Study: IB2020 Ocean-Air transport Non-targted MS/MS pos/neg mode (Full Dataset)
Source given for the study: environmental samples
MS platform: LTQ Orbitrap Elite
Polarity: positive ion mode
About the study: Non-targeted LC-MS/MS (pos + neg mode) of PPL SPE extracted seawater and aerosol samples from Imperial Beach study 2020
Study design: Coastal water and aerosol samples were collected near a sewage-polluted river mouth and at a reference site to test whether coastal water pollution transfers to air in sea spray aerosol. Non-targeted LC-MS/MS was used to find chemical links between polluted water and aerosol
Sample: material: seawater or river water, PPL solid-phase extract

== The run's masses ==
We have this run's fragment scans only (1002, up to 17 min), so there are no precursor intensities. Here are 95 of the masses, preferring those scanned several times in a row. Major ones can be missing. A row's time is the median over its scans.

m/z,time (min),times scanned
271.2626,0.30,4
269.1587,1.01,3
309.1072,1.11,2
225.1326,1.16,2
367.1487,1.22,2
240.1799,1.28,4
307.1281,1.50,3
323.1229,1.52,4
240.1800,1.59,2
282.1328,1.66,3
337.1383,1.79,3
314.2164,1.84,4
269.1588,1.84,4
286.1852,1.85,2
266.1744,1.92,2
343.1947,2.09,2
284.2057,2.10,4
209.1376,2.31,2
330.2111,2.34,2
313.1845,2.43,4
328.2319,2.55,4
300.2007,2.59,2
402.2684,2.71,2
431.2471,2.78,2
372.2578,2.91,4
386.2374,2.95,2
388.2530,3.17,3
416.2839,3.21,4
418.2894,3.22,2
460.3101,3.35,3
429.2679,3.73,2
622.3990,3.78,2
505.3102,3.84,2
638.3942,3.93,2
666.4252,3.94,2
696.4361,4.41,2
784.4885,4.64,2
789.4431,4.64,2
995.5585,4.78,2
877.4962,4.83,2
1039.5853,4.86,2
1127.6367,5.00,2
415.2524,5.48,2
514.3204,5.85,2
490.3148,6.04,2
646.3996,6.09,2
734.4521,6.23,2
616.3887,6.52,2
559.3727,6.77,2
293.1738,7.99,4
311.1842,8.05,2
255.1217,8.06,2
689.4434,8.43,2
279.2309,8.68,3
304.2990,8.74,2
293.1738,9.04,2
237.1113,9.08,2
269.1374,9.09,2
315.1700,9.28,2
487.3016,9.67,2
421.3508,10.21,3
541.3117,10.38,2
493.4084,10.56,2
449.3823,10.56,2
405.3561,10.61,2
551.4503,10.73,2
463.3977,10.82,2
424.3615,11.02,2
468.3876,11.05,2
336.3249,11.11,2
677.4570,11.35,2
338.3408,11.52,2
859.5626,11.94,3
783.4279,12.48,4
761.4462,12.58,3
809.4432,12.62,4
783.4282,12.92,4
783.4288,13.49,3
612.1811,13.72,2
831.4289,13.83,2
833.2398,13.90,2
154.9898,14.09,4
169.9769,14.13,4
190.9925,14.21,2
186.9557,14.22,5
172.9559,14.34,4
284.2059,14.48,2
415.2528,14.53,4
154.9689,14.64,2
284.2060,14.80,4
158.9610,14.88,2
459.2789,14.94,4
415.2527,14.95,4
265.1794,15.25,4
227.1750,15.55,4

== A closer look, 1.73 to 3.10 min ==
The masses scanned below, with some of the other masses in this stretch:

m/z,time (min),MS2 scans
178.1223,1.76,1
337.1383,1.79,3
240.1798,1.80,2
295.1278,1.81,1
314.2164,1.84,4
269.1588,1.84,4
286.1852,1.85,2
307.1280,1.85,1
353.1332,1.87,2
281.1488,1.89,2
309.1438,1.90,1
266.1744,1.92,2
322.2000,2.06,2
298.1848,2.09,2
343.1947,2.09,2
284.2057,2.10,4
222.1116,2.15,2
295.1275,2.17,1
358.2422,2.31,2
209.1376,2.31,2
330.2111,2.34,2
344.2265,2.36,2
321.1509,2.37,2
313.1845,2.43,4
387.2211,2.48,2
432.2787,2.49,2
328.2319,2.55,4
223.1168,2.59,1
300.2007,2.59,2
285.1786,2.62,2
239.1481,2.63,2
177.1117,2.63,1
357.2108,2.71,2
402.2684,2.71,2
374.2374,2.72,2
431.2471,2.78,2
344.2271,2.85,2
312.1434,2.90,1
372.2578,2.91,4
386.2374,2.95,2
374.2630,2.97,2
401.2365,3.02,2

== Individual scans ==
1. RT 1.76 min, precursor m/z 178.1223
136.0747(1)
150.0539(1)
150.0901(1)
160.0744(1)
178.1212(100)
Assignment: Fragment formulas: 150.0901 C9H12NO+, 136.0747 C8H10NO+. C11H16NO+; most likely C11H15NO as [M+H]+. No structure assigned.
Possible structures for C11H15NO [M+H]+ (probability): 3-ethyl-2-methyl-1,5,6,7-tetrahydroindol-4-one, CCc1c(C)[nH]c2c1C(=O)CCC2 0.11 | none of these 0.89

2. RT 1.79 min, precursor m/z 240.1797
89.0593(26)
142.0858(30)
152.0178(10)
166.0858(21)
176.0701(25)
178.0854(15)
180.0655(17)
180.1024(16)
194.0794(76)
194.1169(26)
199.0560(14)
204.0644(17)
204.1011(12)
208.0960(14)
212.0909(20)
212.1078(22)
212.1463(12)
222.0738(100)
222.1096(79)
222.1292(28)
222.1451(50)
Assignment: Ion formula C10H26NO5+; adduct and structure open. This scan alone may not settle the call.

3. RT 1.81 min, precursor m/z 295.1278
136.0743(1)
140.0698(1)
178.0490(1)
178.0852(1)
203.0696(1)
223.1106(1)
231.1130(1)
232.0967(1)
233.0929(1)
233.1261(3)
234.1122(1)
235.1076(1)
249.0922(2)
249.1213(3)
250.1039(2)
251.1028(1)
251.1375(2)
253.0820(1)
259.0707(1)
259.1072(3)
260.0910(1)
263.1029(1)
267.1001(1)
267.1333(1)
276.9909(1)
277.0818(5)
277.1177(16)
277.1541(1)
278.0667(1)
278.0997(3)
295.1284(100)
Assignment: Assigned product ions: 278.0997 C14H16NO5+, 251.1375 C13H19N2O3+, 249.1213 C13H17N2O3+, 233.1261 C13H17N2O2+, 178.0852 C10H12NO2+, 140.0698 C7H10NO2+. Ion formula C14H19N2O5+; adduct and structure open.

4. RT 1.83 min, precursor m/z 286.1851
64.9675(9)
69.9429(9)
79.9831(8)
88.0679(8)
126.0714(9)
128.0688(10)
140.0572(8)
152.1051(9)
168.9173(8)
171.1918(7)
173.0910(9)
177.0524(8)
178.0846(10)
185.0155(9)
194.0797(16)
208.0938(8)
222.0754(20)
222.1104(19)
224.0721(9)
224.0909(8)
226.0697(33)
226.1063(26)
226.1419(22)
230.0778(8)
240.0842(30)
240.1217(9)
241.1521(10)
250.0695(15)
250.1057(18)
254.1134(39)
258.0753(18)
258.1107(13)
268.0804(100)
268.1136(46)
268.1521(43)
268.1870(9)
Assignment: Tentative composition C11H28NO7+. This ion alone may not settle the call.

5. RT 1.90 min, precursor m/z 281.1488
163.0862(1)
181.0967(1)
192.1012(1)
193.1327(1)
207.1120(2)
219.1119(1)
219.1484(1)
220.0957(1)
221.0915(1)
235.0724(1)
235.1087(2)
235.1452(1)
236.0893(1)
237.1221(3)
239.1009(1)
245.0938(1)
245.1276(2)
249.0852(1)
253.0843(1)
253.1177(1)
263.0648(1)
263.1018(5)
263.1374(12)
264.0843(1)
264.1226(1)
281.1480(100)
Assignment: Tentative composition C14H21N2O4+. The call may need more than this one scan.

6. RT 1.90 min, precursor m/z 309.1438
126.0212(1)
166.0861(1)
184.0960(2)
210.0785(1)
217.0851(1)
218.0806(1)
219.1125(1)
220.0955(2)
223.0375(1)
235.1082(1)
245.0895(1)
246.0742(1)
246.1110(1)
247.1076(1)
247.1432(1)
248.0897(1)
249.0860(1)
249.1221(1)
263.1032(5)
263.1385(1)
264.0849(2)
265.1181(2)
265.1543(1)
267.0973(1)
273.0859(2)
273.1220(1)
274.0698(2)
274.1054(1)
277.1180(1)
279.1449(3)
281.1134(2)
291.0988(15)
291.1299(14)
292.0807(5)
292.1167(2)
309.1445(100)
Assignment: Precursor loses NH3 to 292.1167, 2 H2O to 273.1220, C2H7N to 264.0849.

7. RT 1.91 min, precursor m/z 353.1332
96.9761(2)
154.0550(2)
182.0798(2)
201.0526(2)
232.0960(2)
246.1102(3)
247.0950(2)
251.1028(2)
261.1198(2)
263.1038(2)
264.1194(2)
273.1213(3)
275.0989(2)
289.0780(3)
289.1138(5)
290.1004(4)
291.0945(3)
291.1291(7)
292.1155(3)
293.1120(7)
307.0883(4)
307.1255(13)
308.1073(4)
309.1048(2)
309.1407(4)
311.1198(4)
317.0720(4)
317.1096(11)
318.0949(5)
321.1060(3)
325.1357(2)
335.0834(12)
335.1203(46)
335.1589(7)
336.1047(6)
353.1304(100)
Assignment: Tentative composition C16H21N2O7+. The call may need more than this one scan.

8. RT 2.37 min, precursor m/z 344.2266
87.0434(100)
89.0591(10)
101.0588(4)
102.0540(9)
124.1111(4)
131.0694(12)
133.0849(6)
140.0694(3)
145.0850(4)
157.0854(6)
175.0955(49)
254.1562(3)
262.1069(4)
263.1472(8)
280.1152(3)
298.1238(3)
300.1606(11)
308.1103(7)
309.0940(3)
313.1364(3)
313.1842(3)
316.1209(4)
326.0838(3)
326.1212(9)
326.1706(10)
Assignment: Fragments: 175.0955 C8H15O4+, 87.0434 C4H7O2+. [M+NH4]+ of C14H30O8, probably heptaethylene glycol, OCCOCCOCCOCCOCCOCCOCCO. Likely class: Organooxygen compounds.
Possible structures for C14H30O8 [M+NH4]+ (probability): heptaethylene glycol, OCCOCCOCCOCCOCCOCCOCCO 0.77 | none of these 0.23

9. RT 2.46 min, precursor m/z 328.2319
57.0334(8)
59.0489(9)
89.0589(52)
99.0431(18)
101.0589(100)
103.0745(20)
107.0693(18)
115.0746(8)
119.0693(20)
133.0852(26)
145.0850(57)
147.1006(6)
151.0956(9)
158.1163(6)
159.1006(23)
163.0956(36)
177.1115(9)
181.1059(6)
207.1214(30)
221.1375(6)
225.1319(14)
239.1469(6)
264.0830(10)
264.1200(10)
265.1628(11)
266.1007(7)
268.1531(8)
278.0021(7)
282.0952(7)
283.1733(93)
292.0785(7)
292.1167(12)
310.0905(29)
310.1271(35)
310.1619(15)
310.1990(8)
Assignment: Assigned product ions: 283.1733 C12H27O7+, 145.0850 C7H13O3+, 101.0589 C5H9O2+, 89.0589 C4H9O2+. C14H34NO7+; most likely C14H30O7 as [M+NH4]+. No structure assigned.

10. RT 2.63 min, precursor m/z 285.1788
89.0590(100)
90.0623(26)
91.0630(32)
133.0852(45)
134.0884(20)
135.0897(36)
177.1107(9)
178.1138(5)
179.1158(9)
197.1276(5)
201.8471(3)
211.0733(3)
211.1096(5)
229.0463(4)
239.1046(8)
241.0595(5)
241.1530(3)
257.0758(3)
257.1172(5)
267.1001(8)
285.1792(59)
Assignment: Small ions: 133.0852 C6H13O3+, 89.0590 C4H9O2+. Possible markers: 133.0852 (polyethylene glycol unit), 89.0590 (polyethylene glycol unit).

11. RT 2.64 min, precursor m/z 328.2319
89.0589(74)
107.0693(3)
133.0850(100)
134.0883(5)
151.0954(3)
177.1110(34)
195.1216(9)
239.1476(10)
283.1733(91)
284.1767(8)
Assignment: Peaks explained: 283.1733 C12H27O7+, 177.1110 C8H17O4+, 133.0850 C6H13O3+, 89.0589 C4H9O2+. Tentatively CCOCCOCCOCCOCCOCCOCCO (C14H30O7, [M+NH4]+). Likely class: Organooxygen compounds.
Possible structures for C14H30O7 [M+NH4]+ (probability): CCOCCOCCOCCOCCOCCOCCO 0.63 | none of these 0.37

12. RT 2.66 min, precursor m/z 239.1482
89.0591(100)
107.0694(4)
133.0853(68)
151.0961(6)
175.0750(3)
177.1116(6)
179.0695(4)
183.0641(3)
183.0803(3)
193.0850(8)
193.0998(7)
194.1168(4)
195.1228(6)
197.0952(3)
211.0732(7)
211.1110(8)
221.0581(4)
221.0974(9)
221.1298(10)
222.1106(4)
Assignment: Peaks explained: 177.1116 C8H17O4+, 151.0961 C6H15O4+, 133.0853 C6H13O3+, 89.0591 C4H9O2+. [M+H]+ of C10H22O6; a weak lead is pentaethylene glycol, OCCOCCOCCOCCOCCO or something close to it.
Possible structures for C10H22O6 [M+H]+ (probability): pentaethylene glycol, OCCOCCOCCOCCOCCO 0.43 | none of these 0.57

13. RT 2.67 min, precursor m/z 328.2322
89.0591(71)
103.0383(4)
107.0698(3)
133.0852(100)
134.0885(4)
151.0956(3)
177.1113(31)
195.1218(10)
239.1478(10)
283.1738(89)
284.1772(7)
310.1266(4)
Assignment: Tentatively CCOCCOCCOCCOCCOCCOCCO (C14H30O7, [M+NH4]+). Likely class: Organooxygen compounds.
Possible structures for C14H30O7 [M+NH4]+ (probability): CCOCCOCCOCCOCCOCCOCCO 0.62 | none of these 0.38

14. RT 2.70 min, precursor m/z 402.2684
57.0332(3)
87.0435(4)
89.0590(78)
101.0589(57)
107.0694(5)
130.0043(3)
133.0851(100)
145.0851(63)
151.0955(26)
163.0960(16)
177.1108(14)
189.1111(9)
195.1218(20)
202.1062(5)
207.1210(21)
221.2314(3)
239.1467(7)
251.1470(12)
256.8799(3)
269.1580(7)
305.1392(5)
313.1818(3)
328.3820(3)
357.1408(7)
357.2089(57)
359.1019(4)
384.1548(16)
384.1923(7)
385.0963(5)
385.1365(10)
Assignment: Peaks explained: 357.2089 C15H33O9+, 151.0955 C6H15O4+, 145.0851 C7H13O3+, 133.0851 C6H13O3+, 101.0589 C5H9O2+, 89.0590 C4H9O2+. C17H40NO9+; most likely C17H36O9 as [M+NH4]+. No structure assigned.

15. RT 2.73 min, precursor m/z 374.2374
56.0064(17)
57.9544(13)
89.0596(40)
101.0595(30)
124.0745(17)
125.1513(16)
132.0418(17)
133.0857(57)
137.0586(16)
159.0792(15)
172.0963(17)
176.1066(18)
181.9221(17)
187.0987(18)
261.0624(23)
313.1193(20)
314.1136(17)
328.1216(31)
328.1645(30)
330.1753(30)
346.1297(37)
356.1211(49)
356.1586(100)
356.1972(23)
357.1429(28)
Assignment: Ion formula C15H36NO9+; adduct and structure open. This scan alone may not settle the call.

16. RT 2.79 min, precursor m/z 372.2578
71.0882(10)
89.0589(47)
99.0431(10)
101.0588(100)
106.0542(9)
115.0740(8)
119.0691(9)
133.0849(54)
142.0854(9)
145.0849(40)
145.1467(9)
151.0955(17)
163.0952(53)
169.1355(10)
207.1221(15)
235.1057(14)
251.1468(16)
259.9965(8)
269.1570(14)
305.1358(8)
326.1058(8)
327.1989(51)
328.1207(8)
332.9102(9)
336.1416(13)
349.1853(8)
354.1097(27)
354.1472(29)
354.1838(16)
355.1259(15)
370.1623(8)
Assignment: Peaks explained: 133.0849 C6H13O3+, 101.0588 C5H9O2+. C16H38NO8+; most likely C16H34O8 as [M+NH4]+. No structure assigned.

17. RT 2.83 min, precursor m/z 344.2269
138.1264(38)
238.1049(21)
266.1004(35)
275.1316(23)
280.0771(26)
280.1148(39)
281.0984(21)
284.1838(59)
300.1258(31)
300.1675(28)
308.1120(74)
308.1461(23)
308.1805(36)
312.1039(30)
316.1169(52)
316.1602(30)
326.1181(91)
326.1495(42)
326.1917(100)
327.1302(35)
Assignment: Tentative composition C14H34NO8+. This scan alone may not settle the call.

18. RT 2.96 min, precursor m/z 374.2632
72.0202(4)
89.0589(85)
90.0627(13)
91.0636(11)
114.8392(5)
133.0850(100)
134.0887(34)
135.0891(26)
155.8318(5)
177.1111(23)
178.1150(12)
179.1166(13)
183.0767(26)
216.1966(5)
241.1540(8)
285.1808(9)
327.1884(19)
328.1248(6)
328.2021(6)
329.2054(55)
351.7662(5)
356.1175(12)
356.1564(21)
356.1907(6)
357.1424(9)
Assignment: Tentative composition C18H36N3O5+. This ion alone may not settle the call.

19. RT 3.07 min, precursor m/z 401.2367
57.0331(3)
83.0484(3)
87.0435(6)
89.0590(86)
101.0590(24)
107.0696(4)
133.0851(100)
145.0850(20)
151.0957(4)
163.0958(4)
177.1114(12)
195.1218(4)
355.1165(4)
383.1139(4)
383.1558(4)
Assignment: Assigned ions: 177.1114 C8H17O4+, 145.0850 C7H13O3+, 133.0851 C6H13O3+, 101.0590 C5H9O2+, 89.0590 C4H9O2+, 87.0435 C4H7O2+. C17H37O10+; most likely C17H36O10 as [M+H]+. No structure assigned.
Possible structures for C17H36O10 [M+H]+ (probability): OCCOCCOCCOCCOCC(O)COCCOCCOCCO (in silico) 0.08 | OCCOCCOCCOCCOCC(CO)OCCOCCOCCO (in silico) 0.03 | none of these 0.89

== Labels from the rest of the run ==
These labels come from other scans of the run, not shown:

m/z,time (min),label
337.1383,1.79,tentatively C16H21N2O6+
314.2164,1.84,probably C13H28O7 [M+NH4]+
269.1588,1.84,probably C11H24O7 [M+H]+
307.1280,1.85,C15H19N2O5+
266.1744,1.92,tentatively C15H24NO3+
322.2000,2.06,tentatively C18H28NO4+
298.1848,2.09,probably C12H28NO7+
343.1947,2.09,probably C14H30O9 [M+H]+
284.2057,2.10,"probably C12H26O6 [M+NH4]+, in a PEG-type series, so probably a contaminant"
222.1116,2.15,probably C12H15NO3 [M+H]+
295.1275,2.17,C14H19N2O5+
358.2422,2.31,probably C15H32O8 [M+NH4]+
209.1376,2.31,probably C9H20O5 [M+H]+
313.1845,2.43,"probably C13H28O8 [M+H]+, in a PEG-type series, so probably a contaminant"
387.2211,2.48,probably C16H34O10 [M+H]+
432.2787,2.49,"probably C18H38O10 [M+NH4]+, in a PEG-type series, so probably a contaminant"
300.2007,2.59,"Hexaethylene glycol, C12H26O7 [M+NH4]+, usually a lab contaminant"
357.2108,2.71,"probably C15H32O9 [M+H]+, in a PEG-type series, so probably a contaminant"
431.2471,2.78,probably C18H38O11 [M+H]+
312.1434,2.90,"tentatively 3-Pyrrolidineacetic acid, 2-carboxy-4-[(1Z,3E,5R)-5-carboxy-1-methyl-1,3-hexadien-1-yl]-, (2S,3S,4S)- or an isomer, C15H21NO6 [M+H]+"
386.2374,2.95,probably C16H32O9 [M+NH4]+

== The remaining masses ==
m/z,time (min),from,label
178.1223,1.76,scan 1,probably C11H15NO [M+H]+
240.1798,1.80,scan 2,"probably C10H26NO5+, in a PEG-type series, so probably a contaminant"
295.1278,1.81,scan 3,probably C14H19N2O5+
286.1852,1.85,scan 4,tentatively C11H28NO7+
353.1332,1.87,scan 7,tentatively C16H21N2O7+
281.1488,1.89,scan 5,tentatively C14H21N2O4+
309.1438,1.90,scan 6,unknown
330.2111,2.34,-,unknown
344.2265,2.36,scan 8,"likely heptaethylene glycol, C14H30O8 [M+NH4]+, usually a lab contaminant"
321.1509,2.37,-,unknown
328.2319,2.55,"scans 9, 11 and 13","tentatively CCOCCOCCOCCOCCOCCOCCO, C14H30O7 [M+NH4]+, usually a lab contaminant"
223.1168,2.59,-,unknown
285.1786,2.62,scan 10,unknown
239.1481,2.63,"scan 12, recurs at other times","tentatively pentaethylene glycol or an isomer, C10H22O6 [M+H]+, usually a lab contaminant (perhaps background, or a peak's tail)"
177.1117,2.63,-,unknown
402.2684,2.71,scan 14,probably C17H36O9 [M+NH4]+
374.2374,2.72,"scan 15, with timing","probably [M+NH4]+ of the molecule that gives 357.2108 (C15H32O9), in a PEG-type series, so probably a contaminant"
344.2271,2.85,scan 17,"tentatively C14H34NO8+, in a PEG-type series, so probably a contaminant"
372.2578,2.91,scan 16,"probably C16H34O8 [M+NH4]+, in a PEG-type series, so probably a contaminant"
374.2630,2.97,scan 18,tentatively C18H36N3O5+
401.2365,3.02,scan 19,"probably C17H36O10 [M+H]+, in a PEG-type series, so probably a contaminant"

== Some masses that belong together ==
- At 2.71 min, 2 masses probably come from one molecule, C15H32O9, in a PEG-type series, so probably a contaminant: 357.2108 [M+H]+ and 374.2374 [M+NH4]+.